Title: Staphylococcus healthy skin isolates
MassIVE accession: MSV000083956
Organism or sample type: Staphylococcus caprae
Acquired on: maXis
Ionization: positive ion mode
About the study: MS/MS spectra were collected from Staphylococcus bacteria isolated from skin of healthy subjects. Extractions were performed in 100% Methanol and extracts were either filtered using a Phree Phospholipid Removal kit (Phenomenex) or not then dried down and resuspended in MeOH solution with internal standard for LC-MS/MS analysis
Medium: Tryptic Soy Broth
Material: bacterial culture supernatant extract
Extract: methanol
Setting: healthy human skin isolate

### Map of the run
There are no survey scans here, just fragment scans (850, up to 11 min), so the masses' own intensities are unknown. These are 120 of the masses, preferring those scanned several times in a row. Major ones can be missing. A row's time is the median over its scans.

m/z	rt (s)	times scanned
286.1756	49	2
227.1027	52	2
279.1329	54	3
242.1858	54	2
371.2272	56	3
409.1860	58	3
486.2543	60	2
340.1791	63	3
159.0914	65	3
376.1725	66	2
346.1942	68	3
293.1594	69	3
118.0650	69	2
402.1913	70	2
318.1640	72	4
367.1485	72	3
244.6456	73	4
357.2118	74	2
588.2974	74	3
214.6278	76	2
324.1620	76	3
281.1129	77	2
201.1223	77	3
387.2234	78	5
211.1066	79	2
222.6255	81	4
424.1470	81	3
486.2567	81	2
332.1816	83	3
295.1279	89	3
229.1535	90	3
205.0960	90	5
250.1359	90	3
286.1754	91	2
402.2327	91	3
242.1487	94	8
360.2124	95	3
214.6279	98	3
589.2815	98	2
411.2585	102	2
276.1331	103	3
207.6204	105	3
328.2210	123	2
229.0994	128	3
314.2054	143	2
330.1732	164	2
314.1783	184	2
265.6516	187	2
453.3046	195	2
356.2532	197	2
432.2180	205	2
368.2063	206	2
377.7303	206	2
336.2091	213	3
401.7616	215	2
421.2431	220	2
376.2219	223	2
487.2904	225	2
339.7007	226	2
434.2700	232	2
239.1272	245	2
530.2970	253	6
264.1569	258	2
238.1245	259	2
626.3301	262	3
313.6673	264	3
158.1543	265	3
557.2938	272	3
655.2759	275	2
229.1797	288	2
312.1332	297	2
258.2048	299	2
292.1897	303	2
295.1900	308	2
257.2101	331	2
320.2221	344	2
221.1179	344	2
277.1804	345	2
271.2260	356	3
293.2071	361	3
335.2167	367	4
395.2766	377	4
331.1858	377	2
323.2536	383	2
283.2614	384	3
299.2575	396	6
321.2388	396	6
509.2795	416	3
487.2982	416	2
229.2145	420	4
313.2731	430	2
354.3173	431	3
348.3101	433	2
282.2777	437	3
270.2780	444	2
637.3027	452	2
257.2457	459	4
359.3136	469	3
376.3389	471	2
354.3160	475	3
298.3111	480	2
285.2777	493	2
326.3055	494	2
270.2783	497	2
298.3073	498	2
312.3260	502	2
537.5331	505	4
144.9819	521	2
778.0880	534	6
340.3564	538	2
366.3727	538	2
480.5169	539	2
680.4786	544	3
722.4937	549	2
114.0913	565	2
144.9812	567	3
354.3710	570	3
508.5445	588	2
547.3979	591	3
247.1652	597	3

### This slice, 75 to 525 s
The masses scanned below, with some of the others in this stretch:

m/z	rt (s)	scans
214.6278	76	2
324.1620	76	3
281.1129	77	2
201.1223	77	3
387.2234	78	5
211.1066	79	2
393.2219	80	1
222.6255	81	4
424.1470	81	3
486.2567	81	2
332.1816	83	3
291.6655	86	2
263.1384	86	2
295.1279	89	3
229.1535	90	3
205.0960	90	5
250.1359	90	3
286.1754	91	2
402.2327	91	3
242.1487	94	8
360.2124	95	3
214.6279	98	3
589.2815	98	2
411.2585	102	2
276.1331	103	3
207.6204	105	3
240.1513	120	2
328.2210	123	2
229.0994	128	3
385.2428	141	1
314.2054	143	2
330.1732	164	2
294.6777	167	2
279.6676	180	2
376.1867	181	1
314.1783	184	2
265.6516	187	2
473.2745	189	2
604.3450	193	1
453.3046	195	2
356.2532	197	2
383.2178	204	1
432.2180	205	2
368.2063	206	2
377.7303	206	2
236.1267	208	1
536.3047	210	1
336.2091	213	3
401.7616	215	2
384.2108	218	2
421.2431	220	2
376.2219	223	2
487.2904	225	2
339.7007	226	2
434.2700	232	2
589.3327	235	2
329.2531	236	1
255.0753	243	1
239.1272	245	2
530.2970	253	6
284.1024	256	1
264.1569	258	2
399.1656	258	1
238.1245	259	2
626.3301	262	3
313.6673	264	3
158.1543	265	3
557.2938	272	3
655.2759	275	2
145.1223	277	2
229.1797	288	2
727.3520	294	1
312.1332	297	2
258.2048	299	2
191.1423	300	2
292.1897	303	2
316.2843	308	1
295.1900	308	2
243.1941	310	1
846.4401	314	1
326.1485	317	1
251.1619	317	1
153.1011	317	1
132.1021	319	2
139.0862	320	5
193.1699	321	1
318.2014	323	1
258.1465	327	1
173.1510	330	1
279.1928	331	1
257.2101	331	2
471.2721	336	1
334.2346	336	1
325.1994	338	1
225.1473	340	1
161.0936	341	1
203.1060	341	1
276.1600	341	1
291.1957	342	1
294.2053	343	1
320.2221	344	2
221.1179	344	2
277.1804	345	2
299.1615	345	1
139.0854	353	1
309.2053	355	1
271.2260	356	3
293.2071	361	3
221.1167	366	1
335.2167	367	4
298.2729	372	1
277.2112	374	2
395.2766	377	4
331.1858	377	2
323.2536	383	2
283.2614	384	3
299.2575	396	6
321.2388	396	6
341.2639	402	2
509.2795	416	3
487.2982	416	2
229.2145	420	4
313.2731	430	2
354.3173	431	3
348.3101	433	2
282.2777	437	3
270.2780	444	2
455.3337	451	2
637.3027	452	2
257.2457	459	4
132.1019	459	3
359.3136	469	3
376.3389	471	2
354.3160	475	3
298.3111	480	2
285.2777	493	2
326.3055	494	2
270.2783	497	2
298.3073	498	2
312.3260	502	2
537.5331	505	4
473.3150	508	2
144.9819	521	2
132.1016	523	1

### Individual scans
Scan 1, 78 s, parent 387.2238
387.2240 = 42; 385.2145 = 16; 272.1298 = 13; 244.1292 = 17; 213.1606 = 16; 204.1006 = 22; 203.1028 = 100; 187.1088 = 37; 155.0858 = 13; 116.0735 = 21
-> C17H31N4O6+; most likely C17H30N4O6 as [M+H]+. No structure assigned. (p = 0.85). Class: Polypeptides. A better scan would help confirm this.
Peak assignments:
- 387.2240 C17H31N4O6+ (precursor)
- 272.1298 C16H18NO3+
- 244.1292 C10H18N3O4+ (C7H13NO2 lost)
- 213.1606 C11H21N2O2+ (C6H10N2O4 lost)
- 204.1006 C12H14NO2+
- 203.1028 C8H15N2O4+ (C9H16N2O2 lost)
- 187.1088 C8H15N2O3+
- 155.0858 C12H11+

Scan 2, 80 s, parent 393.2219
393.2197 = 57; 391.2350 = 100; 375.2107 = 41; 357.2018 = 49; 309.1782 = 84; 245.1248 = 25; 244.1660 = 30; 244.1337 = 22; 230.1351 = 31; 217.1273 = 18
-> Best ion formula, uncertain: C17H33N2O8+. A better scan would help confirm this. (p = 0.75).
Peak assignments:
- 393.2197 C17H33N2O8+ (precursor)
- 375.2107 C17H31N2O7+ (H2O lost)
- 357.2018 C17H29N2O6+ (2 H2O lost)
- 309.1782 C16H25N2O4+
- 244.1337 C15H18NO2+

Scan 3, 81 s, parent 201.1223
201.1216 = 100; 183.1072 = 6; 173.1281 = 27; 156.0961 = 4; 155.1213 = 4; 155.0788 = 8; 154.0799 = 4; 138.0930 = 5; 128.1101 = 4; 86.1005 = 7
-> The ion is C9H17N2O3+. A better scan would help confirm this.

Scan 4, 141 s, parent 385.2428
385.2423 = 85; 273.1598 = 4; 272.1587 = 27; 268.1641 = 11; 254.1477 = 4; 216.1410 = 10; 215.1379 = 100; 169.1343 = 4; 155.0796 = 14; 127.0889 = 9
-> C18H33N4O5+; most likely C18H32N4O5 as [M+H]+. No structure assigned. (p = 0.97). Class: Polypeptides.
Possible structures for C18H32N4O5 [M+H]+ (probability):
- CCC(C)C(N)C(=O)NCC(=O)N1CCCC1C(=O)NC(C(=O)O)C(C)C (in silico), p=11%
- CC(C)CC(N)C(=O)NCC(=O)N1CCCC1C(=O)NC(C(=O)O)C(C)C (in silico), p=11%
- not listed, p=78%
Peak assignments:
- 385.2423 C18H33N4O5+ (precursor)
- 272.1587 C12H22N3O4+ (C6H11NO lost)
- 268.1641 C13H22N3O3+ (C5H11NO2 lost)
- 215.1379 C10H19N2O3+ (C8H14N2O2 lost)
- 155.0796 C7H11N2O2+

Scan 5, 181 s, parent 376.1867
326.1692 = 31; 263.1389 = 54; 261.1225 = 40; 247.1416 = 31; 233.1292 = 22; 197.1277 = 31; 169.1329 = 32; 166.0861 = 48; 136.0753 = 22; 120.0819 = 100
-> C19H26N3O5+; most likely C19H25N3O5 as [M+H]+. No structure assigned. (p = 0.97).
Peak assignments:
- 326.1692 C15H24N3O5+ (C4H2 lost)
- 263.1389 C14H19N2O3+ (C5H7NO2 lost)
- 261.1225 C14H17N2O3+ (C5H9NO2 lost)
- 233.1292 C13H17N2O2+ (C6H9NO3 lost)
- 197.1277 C10H17N2O2+ (C9H9NO3 lost)
- 169.1329 C9H17N2O+
- 166.0861 C9H12NO2+
- 136.0753 C8H10NO+
- 120.0819 C8H10N+

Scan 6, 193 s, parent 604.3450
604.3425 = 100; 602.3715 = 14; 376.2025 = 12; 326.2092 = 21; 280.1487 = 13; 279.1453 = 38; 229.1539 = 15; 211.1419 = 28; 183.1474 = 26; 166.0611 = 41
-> C29H46N7O7+; most likely C29H45N7O7 as [M+H]+. No structure assigned. (p = 0.93). Class: Polypeptides.
Peak assignments:
- 604.3425 C29H46N7O7+ (precursor)
- 229.1539 C11H21N2O3+
- 166.0611 C7H8N3O2+

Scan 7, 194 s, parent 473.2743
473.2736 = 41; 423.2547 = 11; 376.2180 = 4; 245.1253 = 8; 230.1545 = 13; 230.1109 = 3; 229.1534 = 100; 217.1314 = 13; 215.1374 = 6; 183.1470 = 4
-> C25H37N4O5+; most likely C25H36N4O5 as [M+H]+. No structure assigned. (p = 0.96). Class: Polypeptides.
Possible structures for C25H36N4O5 [M+H]+ (probability):
- CCC(C)C(NC(=O)C1CCCN1C(=O)C(Cc1ccccc1)NC(=O)C1CCCN1)C(=O)O (in silico), p=19%
- CC(C)CC(NC(=O)C1CCCN1C(=O)C(Cc1ccccc1)NC(=O)C1CCCN1)C(=O)O (in silico), p=3%
- not listed, p=78%
Peak assignments:
- 473.2736 C25H37N4O5+ (precursor)
- 423.2547 C21H35N4O5+ (C4H2 lost)
- 229.1534 C11H21N2O3+
- 215.1374 C10H19N2O3+

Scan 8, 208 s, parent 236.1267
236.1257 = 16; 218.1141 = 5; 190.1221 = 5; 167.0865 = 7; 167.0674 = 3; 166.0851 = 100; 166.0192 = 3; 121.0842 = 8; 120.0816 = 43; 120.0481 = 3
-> Best ion formula, uncertain: C13H18NO3+. (p = 0.81).
Possible structures for C13H17NO3 [M+H]+ (probability):
- 2-(2-methylpropanoylamino)-3-phenylpropanoic acid, CC(C)C(=O)NC(Cc1ccccc1)C(=O)O, p=29%
- Phe-C4:0, CCCC(=O)NC(Cc1ccccc1)C(=O)O, p=16%
- not listed, p=55%
Peak assignments:
- 236.1257 C13H18NO3+ (precursor)
- 190.1221 C12H16NO+ (CH2O2 lost)
- 166.0851 C9H12NO2+ (C4H6O lost)
- 120.0816 C8H10N+ (C5H8O3 lost)

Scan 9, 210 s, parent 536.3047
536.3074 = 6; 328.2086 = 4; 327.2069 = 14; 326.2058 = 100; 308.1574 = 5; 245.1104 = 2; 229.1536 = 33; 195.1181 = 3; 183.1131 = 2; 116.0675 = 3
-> C26H42N5O7+; most likely C26H41N5O7 as [M+H]+. No structure assigned. (p = 0.96).
Possible structures for C26H41N5O7 [M+H]+ (probability):
- CCC(C)C(NC(=O)C1CCCN1C(=O)C1CCCN1C(=O)C(NC(=O)C1CCC(=O)N1)C(C)C)C(=O)O (in silico), p=10%
- CC(C)CC(NC(=O)C1CCCN1C(=O)C1CCCN1C(=O)C(NC(=O)C1CCC(=O)N1)C(C)C)C(=O)O (in silico), p=6%
- not listed, p=84%
Peak assignments:
- 536.3074 C26H42N5O7+ (precursor)
- 229.1536 C11H21N2O3+

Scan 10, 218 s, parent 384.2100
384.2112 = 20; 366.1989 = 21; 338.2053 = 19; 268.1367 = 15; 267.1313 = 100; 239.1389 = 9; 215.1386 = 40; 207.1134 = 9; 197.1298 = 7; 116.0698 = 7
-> C18H30N3O6+; most likely C18H29N3O6 as [M+H]+. No structure assigned. (p = 0.93).
Peak assignments:
- 384.2112 C18H30N3O6+ (precursor)
- 366.1989 C18H28N3O5+ (H2O lost)
- 338.2053 C17H28N3O4+ (CH2O2 lost)
- 267.1313 C13H19N2O4+ (C5H11NO2 lost)
- 239.1389 C12H19N2O3+ (C6H11NO3 lost)
- 215.1386 C10H19N2O3+ (C8H11NO3 lost)
- 207.1134 C11H15N2O2+ (C7H15NO4 lost)
- 197.1298 C10H17N2O2+ (C8H13NO4 lost)
- 116.0698 C5H10NO2+

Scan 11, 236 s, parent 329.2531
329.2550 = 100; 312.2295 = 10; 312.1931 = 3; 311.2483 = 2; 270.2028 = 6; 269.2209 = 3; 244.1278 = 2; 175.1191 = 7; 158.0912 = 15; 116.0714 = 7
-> C16H33N4O3+; most likely C16H32N4O3 as [M+H]+. No structure assigned. (p = 0.84).
Possible structures for C16H32N4O3 [M+H]+ (probability):
- C10:0 N-Acyl Arginine, CCCCCCCCCC(=O)NC(CCCNC(=N)N)C(=O)O (in silico), p=11%
- not listed, p=89%
Peak assignments:
- 329.2550 C16H33N4O3+ (precursor)
- 312.2295 C16H30N3O3+ (NH3 lost)
- 270.2028 C15H28NO3+ (CH5N3 lost)
- 269.2209 C15H29N2O2+ (CH4N2O lost)
- 175.1191 C6H15N4O2+ (C10H18O lost)
- 158.0912 C6H12N3O2+ (C10H21NO lost)
- 116.0714 C5H10NO2+

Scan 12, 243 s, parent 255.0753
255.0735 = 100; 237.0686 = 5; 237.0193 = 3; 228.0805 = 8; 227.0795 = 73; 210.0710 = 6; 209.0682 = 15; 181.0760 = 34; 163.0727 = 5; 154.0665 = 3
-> C14H11N2O3+; most likely C14H10N2O3 as [M+H]+. No structure assigned. (p = 0.99).
Possible structures for C14H10N2O3 [M+H]+ (probability):
- 9H-Pyrido(3,4-b)indole-3-carboxylic acid, 1-acetyl-, CC(=O)c1nc(C(=O)O)cc2c1[nH]c1ccccc12, p=15%
- O=C(O)c1cc2c([nH]c3ccccc32)c(C=CO)n1 (in silico), p=10%
- not listed, p=75%
Peak assignments:
- 255.0735 C14H11N2O3+ (precursor)
- 227.0795 C13H11N2O2+ (CO lost)
- 209.0682 C13H9N2O+ (CH2O2 lost)
- 181.0760 C12H9N2+ (C2H2O3 lost)

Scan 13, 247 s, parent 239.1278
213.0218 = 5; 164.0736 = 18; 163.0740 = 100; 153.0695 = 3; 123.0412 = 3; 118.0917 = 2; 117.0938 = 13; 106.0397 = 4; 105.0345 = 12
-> C13H19O4+; most likely C13H18O4 as [M+H]+. No structure assigned. (p = 0.98). Class: Benzene and substituted derivatives.
Peak assignments:
- 163.0740 C10H11O2+ (C3H8O2 lost)
- 105.0345 C7H5O+ (C6H14O3 lost)

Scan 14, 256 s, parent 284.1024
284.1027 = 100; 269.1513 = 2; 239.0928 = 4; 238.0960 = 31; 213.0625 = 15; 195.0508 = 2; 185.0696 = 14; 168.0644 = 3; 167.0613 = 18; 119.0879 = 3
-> C15H14N3O3+; most likely C15H13N3O3 as [M+H]+. No structure assigned. (p = 0.95).
Possible structures for C15H13N3O3 [M+H]+ (probability):
- 2-(9H-pyrido[3,4-b]indole-3-carbonylamino)propanoic acid, CC(NC(=O)c1cc2c(cn1)[nH]c1ccccc12)C(=O)O, p=29%
- CC(NC(=O)c1nccc2c1[nH]c1ccccc12)C(=O)O (in silico), p=15%
- not listed, p=56%
Peak assignments:
- 284.1027 C15H14N3O3+ (precursor)
- 238.0960 C14H12N3O+ (CH2O2 lost)
- 185.0696 C11H9N2O+ (C4H5NO2 lost)
- 167.0613 C11H7N2+ (C4H7NO3 lost)

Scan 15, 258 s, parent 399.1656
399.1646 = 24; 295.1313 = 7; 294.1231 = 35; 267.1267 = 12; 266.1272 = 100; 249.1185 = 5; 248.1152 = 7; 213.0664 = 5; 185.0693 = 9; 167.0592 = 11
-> C20H23N4O5+; most likely C20H22N4O5 as [M+H]+. No structure assigned. (p = 0.92).
Possible structures for C20H22N4O5 [M+H]+ (probability):
- CC(C)C(NC(=O)c1cc2c(cn1)[nH]c1ccccc12)C(=O)NC(CO)C(=O)O (in silico), p=22%
- not listed, p=78%
Peak assignments:
- 399.1646 C20H23N4O5+ (precursor)
- 294.1231 C17H16N3O2+ (C3H7NO3 lost)
- 267.1267 C15H15N4O+ (C5H8O4 lost)
- 266.1272 C16H16N3O+ (C4H7NO4 lost)
- 249.1185 C8H17N4O5+ (C12H6 lost)
- 213.0664 C12H9N2O2+ (C8H14N2O3 lost)
- 185.0693 C11H9N2O+
- 167.0592 C11H7N2+

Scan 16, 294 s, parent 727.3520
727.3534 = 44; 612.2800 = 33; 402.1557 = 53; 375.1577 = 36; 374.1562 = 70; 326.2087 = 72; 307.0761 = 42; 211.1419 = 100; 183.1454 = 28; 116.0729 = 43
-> Formula C39H44F2N8O4 ([M+H]+), rings plus double bonds: 21. No structure assigned.

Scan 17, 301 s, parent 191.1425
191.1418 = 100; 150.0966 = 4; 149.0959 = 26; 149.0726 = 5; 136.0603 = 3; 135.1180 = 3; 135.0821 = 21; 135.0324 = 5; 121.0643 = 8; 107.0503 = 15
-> The ion is C13H19O+. (p = 1.00).
Peak assignments:
- 191.1418 C13H19O+ (precursor)
- 149.0959 C10H13O+ (C3H6 lost)
- 135.1180 C10H15+ (C3H4O lost)
- 135.0821 C9H11O+ (C4H8 lost)
- 121.0643 C8H9O+ (C5H10 lost)
- 107.0503 C7H7O+ (C6H12 lost)

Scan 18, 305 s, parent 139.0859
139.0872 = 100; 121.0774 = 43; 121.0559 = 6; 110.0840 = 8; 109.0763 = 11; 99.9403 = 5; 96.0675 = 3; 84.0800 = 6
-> C7H11N2O+; most likely C7H10N2O as [M+H]+. No structure assigned. (p = 0.84).
Peak assignments:
- 139.0872 C7H11N2O+ (precursor)
- 121.0774 C7H9N2+ (H2O lost)
- 109.0763 C6H9N2+ (CH2O lost)
- 84.0800 C5H10N+ (C2HNO lost)

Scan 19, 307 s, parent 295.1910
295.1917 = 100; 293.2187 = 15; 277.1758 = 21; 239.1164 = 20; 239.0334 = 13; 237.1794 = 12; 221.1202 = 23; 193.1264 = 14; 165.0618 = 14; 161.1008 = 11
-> Best ion formula, uncertain: C17H27O4+. A better scan would help confirm this. Much of the strong signal is not assigned to this ion.

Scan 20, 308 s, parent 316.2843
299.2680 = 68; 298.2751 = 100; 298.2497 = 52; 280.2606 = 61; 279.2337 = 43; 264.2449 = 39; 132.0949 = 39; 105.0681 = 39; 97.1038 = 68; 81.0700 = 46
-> C18H38NO3+; most likely C18H37NO3 as [M+H]+. No structure assigned. Much of the strong signal is not assigned to this ion.

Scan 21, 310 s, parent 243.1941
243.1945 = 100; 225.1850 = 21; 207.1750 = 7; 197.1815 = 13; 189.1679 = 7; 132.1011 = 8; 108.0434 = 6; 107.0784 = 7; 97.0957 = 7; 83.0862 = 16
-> Best ion formula, uncertain: C14H27O3+.

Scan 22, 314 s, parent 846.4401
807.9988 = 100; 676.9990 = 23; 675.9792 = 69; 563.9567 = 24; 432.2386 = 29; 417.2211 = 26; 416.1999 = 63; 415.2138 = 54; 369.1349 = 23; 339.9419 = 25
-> Best ion formula, uncertain: C48H64NO12+. Another ion of the same compound would help confirm this. (p = 0.74).
Peak assignments:
- 417.2211 C31H29O+
- 416.1999 C30H26NO+

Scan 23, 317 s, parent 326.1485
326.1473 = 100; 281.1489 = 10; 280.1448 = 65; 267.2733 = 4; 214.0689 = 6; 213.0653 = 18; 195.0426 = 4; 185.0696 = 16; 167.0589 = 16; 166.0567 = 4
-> C18H20N3O3+; most likely C18H19N3O3 as [M+H]+. No structure assigned. (p = 0.83).
Peak assignments:
- 326.1473 C18H20N3O3+ (precursor)
- 280.1448 C17H18N3O+ (CH2O2 lost)
- 213.0653 C12H9N2O2+ (C6H11NO lost)
- 195.0426 C13H7O2+ (C5H13N3O lost)
- 185.0696 C11H9N2O+ (C7H11NO2 lost)
- 167.0589 C11H7N2+ (C7H13NO3 lost)

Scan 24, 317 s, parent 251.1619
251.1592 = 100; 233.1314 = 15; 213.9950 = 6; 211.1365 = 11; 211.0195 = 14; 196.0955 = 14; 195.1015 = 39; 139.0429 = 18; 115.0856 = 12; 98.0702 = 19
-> Neutral losses: C4H8 to 195.1015. Fragments with one fitting formula: 115.0856 C5H11N2O+.

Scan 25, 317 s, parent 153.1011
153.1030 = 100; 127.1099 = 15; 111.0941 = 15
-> Best ion formula, uncertain: C8H13N2O+. A better scan would help confirm this.

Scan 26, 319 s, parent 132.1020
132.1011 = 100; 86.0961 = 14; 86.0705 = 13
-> C6H14NO2+; most likely C6H13NO2 as [M+H]+. No structure assigned. (p = 0.88). Class: Carboxylic acids and derivatives. A better scan would help confirm this.
Possible structures for C6H13NO2 [M+H]+ (probability):
- Isoleucine, CCC(C)C(N)C(=O)O, p=27%
- Leucine, CC(C)CC(N)C(=O)O, p=4%
- not listed, p=69%
Peak assignments:
- 132.1011 C6H14NO2+ (precursor)
- 86.0961 C5H12N+ (CH2O2 lost)

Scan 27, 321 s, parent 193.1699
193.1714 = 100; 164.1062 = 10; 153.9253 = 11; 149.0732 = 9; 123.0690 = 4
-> Best ion formula, uncertain: C12H21N2+. A better scan would help confirm this.

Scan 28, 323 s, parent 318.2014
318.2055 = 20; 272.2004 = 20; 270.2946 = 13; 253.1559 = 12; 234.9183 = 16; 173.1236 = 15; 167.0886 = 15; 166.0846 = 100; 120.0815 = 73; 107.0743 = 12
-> The ion is C19H28NO3+. (p = 0.95). Class: Carboxylic acids and derivatives. A better scan would help confirm this.
Peak assignments:
- 318.2055 C19H28NO3+ (precursor)
- 272.2004 C18H26NO+ (CH2O2 lost)
- 253.1559 C18H21O+
- 166.0846 C9H12NO2+ (C10H16O lost)
- 120.0815 C8H10N+ (C11H18O3 lost)

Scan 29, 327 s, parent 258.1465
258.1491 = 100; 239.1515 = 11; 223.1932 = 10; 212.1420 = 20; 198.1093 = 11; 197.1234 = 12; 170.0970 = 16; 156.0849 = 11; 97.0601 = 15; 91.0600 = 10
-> Best ion formula, uncertain: C16H20NO2+. A better scan would help confirm this.

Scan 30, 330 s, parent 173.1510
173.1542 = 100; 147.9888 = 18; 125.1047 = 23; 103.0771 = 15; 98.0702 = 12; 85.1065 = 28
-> The ion is C10H21O2+. A better scan would help confirm this.

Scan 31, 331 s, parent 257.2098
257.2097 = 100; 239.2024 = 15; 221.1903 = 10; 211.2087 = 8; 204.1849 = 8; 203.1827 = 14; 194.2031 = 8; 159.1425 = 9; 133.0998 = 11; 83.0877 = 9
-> Best ion formula, uncertain: C15H29O3+.

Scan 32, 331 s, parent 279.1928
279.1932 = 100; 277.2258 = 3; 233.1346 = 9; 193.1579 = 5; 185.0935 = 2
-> Best ion formula, uncertain: C20H24N+. What was isolated is the M+1 isotope of that ion.

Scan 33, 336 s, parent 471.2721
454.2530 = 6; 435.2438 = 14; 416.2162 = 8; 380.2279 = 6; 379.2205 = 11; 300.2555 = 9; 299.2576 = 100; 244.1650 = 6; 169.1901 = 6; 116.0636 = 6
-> Likely the lipid LPG 15:0 (C21H43O9P, [M+H]+). (p = 0.85).
Peak assignments:
- 379.2205 C18H36O6P+ (C3H8O3 lost)
- 299.2576 C18H35O3+ (C3H9O6P lost)

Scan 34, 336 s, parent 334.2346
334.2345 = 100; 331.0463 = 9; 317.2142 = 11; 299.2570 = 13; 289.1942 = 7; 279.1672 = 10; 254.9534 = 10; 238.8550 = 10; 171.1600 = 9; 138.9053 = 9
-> The ion is C18H33NNaO3+. Another ion of the same compound would help confirm this.

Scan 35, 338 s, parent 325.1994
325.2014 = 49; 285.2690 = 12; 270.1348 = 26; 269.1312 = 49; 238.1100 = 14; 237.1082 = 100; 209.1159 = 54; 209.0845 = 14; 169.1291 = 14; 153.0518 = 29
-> Best ion formula, uncertain: C18H29O5+. A better scan would help confirm this. Much of the strong signal is not assigned to this ion.

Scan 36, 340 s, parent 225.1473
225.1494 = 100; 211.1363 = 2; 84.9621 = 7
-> Best ion formula, uncertain: C13H21O3+. A better scan would help confirm this.

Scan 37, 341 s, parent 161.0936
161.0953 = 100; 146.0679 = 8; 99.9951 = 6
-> Best ion formula, uncertain: C11H13O+. Possibly formed in the source.

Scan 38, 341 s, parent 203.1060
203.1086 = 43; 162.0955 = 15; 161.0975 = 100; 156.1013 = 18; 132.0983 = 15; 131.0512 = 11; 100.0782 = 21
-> C13H15O2+; most likely C13H16O3 as [M+H-H2O]+. No structure assigned. A better scan would help confirm this. (p = 0.82).
Possible structures for C13H14O2 [M+H]+ (probability):
- CC(=O)c1ccc2c(c1)C=CC(C)(C)O2, p=17%
- octadecanoyl-[ACP], C=C(C)C1Cc2cc(C(C)=O)ccc2O1, p=4%
- not listed, p=79%
Peak assignments:
- 203.1086 C13H15O2+ (precursor)
- 161.0975 C11H13O+ (C2H2O lost)

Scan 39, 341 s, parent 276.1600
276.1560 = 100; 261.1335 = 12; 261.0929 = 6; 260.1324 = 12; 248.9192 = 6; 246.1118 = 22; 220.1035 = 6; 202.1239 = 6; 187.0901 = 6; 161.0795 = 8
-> Best ion formula, uncertain: C16H22NO3+. Another ion of the same compound would help confirm this.

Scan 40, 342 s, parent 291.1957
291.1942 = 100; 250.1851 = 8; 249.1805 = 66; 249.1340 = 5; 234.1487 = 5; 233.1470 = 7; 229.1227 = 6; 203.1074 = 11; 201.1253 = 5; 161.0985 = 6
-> C18H27O3+; most likely C18H26O3 as [M+H]+. No structure assigned.

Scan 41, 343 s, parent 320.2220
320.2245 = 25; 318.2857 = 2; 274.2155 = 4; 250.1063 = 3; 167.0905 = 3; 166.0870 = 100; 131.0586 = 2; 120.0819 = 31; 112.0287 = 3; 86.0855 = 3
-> [M+H]+ of C19H29NO3, probably Phe-C10:0, CCCCCCCCCC(=O)NC(Cc1ccccc1)C(=O)O. (p = 0.75). Class: Carboxylic acids and derivatives.
Possible structures for C19H29NO3 [M+H]+ (probability):
- Phe-C10:0, CCCCCCCCCC(=O)NC(Cc1ccccc1)C(=O)O, p=75%
- not listed, p=25%
Peak assignments:
- 320.2245 C19H30NO3+ (precursor)
- 274.2155 C18H28NO+ (CH2O2 lost)
- 166.0870 C9H12NO2+ from *NC(Cc1ccccc1)C(=O)O
- 120.0819 C8H10N+ phenylalanine immonium

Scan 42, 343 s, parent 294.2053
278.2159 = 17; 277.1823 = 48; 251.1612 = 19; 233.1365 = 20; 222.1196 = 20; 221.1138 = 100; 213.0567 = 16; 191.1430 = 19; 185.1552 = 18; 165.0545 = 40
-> C17H28NO3+; most likely C17H27NO3 as [M+H]+. No structure assigned. Much of the strong signal is not assigned to this ion.

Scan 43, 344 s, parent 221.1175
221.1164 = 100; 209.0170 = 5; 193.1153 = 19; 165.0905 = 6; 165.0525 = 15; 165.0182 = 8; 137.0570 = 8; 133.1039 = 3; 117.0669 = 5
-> Best ion formula, uncertain: C13H17O3+. A better scan would help confirm this.

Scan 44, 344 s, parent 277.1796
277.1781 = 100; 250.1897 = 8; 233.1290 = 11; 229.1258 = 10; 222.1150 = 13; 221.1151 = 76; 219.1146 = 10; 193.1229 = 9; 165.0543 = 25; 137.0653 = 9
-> Comes out with scan 42, and the two masses fit one molecule, C17H27NO3, as [M+H]+ there and [M+H-NH3]+ here. That would make the ion C17H25O3+.
Peak assignments:
- 277.1781 C17H25O3+ (precursor)
- 221.1151 C13H17O3+ (C4H8 lost)
- 193.1229 C12H17O2+ (C5H8O lost)
- 165.0543 C9H9O3+ (C8H16 lost)

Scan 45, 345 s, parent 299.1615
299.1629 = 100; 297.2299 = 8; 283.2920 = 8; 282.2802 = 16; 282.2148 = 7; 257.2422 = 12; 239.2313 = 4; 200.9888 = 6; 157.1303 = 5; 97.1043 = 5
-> Best ion formula, uncertain: C17H24NaO3+. Another ion of the same compound would help confirm this.

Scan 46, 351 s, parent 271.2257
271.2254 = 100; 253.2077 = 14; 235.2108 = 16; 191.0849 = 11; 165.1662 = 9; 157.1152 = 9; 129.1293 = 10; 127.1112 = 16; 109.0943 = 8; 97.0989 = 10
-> Best ion formula, uncertain: C16H31O3+. A better scan would help confirm this.

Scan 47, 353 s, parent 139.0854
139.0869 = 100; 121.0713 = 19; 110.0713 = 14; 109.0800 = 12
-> The ion is C7H11N2O+. A better scan would help confirm this.

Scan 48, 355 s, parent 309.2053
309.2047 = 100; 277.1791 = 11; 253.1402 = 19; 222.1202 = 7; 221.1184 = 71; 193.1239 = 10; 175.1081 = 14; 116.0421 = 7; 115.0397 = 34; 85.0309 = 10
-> Best ion formula, uncertain: C18H29O4+. (p = 0.66).
Peak assignments:
- 309.2047 C18H29O4+ (precursor)
- 277.1791 C17H25O3+ (CH4O lost)
- 253.1402 C14H21O4+ (C4H8 lost)
- 221.1184 C13H17O3+ (C5H12O lost)
- 193.1239 C12H17O2+ (C6H12O2 lost)
- 115.0397 C5H7O3+ (C13H22O lost)

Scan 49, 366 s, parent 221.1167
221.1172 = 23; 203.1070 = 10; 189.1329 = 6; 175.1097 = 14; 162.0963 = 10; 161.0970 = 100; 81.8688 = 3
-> The ion is C13H17O3+. (p = 1.00).
Peak assignments:
- 221.1172 C13H17O3+ (precursor)
- 203.1070 C13H15O2+ (H2O lost)
- 175.1097 C12H15O+ (CH2O2 lost)
- 161.0970 C11H13O+ (C2H4O2 lost)

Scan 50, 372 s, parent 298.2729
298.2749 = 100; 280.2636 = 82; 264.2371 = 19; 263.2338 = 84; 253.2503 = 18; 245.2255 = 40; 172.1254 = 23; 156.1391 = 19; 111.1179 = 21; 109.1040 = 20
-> The ion is C18H36NO2+. (p = 0.96).
Peak assignments:
- 298.2749 C18H36NO2+ (precursor)
- 280.2636 C18H34NO+ (H2O lost)
- 263.2338 C18H31O+ (H2O + NH3 lost)
- 253.2503 C17H33O+ (CH3NO lost)
- 245.2255 C18H29+ (2 H2O + NH3 lost)
- 156.1391 C9H18NO+ (C9H18O lost)
- 111.1179 C8H15+ (C10H21NO2 lost)

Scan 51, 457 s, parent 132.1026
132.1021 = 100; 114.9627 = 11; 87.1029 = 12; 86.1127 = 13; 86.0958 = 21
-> C6H14NO2+; most likely C6H13NO2 as [M+H]+. No structure assigned. (p = 0.92). Class: Carboxylic acids and derivatives.
Possible structures for C6H13NO2 [M+H]+ (probability):
- Leucine, CC(C)CC(N)C(=O)O, p=39%
- Isoleucine, CCC(C)C(N)C(=O)O, p=8%
- not listed, p=53%
Peak assignments:
- 132.1021 C6H14NO2+ (precursor)
- 86.0958 C5H12N+ (CH2O2 lost)

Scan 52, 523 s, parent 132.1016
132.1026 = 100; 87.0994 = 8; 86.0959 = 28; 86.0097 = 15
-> C6H14NO2+; most likely C6H13NO2 as [M+H]+. No structure assigned. (p = 0.94).
Peak assignments:
- 132.1026 C6H14NO2+ (precursor)
- 86.0959 C5H12N+ (CH2O2 lost)

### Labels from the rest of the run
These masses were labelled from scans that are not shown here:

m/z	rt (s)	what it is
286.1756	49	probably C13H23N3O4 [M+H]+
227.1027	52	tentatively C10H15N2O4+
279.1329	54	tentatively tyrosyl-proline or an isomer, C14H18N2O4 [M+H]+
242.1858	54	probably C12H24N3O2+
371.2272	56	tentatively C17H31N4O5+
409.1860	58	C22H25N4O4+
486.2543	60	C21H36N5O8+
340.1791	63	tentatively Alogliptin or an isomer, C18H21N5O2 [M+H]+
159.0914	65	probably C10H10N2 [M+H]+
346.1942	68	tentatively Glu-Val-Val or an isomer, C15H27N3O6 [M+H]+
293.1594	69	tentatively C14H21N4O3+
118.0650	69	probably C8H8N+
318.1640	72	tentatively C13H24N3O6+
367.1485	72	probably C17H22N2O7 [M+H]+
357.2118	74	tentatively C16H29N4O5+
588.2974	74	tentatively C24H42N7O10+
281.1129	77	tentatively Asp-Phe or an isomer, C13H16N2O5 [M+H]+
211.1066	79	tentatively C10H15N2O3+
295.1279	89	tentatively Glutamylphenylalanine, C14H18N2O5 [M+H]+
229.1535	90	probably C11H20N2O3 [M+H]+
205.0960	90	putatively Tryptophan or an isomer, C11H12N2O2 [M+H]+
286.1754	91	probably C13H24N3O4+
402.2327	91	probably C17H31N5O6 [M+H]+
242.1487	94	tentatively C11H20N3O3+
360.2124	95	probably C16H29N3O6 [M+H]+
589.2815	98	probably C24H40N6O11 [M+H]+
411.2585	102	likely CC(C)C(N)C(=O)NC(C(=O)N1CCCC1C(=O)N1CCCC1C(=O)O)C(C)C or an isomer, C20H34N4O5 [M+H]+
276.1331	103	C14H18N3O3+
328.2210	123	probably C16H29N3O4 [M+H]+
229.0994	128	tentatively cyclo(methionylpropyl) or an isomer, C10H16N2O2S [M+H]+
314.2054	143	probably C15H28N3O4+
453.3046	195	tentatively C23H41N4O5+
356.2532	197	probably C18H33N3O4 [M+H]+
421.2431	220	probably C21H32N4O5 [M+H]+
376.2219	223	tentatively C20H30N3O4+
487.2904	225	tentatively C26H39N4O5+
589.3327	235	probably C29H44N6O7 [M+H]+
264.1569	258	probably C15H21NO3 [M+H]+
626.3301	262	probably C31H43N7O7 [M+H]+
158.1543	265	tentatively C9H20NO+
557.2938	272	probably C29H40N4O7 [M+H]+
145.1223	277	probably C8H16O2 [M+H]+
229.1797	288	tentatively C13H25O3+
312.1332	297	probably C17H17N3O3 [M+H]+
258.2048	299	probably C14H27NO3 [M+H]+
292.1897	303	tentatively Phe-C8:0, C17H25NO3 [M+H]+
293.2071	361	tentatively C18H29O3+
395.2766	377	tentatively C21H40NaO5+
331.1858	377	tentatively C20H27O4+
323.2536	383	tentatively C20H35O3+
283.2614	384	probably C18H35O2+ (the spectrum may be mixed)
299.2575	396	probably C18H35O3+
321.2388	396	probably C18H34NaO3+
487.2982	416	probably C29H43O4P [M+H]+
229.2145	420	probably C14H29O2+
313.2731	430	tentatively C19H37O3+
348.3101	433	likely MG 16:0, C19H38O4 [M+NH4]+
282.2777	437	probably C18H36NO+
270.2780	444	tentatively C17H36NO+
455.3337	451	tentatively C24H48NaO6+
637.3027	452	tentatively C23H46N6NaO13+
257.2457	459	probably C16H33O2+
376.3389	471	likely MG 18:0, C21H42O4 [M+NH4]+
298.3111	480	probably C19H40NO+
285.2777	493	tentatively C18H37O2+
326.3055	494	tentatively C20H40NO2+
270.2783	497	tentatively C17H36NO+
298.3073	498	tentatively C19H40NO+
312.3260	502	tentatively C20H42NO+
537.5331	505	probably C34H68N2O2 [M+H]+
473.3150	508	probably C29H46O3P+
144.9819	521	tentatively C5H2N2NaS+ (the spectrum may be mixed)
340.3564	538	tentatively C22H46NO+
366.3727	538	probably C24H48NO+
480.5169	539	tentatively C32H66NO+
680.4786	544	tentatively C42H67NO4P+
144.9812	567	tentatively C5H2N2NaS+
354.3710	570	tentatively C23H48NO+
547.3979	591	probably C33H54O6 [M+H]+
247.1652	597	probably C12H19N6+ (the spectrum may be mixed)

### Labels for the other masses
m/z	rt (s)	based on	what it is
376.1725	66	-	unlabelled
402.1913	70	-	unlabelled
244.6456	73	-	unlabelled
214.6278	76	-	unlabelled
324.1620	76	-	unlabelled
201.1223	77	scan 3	probably C9H17N2O3+
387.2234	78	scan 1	probably C17H30N4O6 [M+H]+
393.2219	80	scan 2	tentatively C17H33N2O8+
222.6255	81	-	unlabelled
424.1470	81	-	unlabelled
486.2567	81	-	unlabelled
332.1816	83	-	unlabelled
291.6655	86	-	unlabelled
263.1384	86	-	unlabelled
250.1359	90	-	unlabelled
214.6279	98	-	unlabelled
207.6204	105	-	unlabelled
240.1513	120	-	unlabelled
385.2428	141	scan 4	probably C18H32N4O5 [M+H]+
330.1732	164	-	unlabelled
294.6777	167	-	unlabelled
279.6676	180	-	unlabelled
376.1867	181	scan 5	probably C19H25N3O5 [M+H]+
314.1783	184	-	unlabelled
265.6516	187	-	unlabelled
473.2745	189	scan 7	probably C25H36N4O5 [M+H]+
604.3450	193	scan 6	probably C29H45N7O7 [M+H]+
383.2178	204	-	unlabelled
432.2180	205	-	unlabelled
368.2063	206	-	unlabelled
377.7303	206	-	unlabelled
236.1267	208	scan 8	tentatively C13H18NO3+
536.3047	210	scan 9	probably C26H41N5O7 [M+H]+
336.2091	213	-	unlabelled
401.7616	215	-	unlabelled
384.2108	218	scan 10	probably C18H29N3O6 [M+H]+
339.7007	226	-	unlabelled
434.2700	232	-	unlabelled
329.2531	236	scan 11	probably C16H32N4O3 [M+H]+
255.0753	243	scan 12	probably C14H10N2O3 [M+H]+
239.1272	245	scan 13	probably C13H18O4 [M+H]+
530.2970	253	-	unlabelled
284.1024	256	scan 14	probably C15H13N3O3 [M+H]+
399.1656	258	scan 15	probably C20H22N4O5 [M+H]+
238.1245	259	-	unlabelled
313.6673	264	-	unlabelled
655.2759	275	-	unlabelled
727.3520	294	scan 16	probably C39H44F2N8O4 [M+H]+
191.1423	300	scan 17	C13H19O+
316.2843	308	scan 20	probably C18H37NO3 [M+H]+ (the spectrum may be mixed)
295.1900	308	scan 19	tentatively C17H27O4+ (the spectrum may be mixed)
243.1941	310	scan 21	tentatively C14H27O3+
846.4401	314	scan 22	tentatively C48H64NO12+
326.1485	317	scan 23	probably C18H19N3O3 [M+H]+
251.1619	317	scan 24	unlabelled
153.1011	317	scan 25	tentatively C8H13N2O+
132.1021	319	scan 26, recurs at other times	probably C6H13NO2 [M+H]+ (perhaps background, or a peak's tail)
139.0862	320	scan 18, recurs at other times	probably C7H10N2O [M+H]+ (perhaps background, or a peak's tail)
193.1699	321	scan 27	tentatively C12H21N2+
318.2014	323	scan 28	probably C19H28NO3+
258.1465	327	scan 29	tentatively C16H20NO2+
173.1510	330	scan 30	probably C10H21O2+
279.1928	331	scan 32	perhaps an isotope peak of C20H24N+
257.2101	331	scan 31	tentatively C15H29O3+
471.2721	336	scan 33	likely LPG 15:0, C21H43O9P [M+H]+
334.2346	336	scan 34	probably C18H33NNaO3+
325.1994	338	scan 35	tentatively C18H29O5+ (the spectrum may be mixed)
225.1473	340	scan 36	tentatively C13H21O3+
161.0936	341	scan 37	tentatively C11H13O+
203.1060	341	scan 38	probably C13H16O3 [M+H-H2O]+
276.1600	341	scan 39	tentatively C16H22NO3+
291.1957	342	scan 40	probably C18H26O3 [M+H]+
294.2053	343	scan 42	probably C17H27NO3 [M+H]+ (the spectrum may be mixed)
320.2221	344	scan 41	likely Phe-C10:0, C19H29NO3 [M+H]+
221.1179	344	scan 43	tentatively C13H17O3+
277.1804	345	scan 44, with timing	probably [M+H-NH3]+ of the molecule that gives 294.2053 (C17H27NO3)
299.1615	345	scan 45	tentatively C17H24NaO3+
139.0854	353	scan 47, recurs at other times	probably C7H11N2O+ (perhaps background, or a peak's tail)
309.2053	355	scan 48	tentatively C18H29O4+
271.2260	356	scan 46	tentatively C16H31O3+
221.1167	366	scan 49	C13H17O3+
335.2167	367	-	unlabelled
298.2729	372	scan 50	C18H36NO2+
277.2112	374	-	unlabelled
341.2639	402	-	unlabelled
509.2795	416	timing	probably [M+Na]+ of the molecule that gives 487.2982 (C29H43O4P)
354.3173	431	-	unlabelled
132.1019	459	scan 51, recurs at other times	probably C6H13NO2 [M+H]+ (perhaps background, or a peak's tail)
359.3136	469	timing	probably [M+H]+ of the molecule that gives 376.3389 (likely MG 18:0)
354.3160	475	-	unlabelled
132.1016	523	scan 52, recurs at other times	probably C6H13NO2 [M+H]+ (perhaps background, or a peak's tail)
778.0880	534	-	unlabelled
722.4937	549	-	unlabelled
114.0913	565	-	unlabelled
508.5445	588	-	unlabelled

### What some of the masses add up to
- At 343 s, 2 masses probably come from one molecule, C17H27NO3: 294.2053 [M+H]+ and 277.1804 [M+H-NH3]+.
- At 416 s, 2 masses probably come from one molecule, C29H43O4P: 487.2982 [M+H]+ and 509.2795 [M+Na]+.
- At 471 s, 2 masses probably come from one molecule, likely MG 18:0 (C21H42O4): 376.3389 [M+NH4]+ and 359.3136 [M+H]+.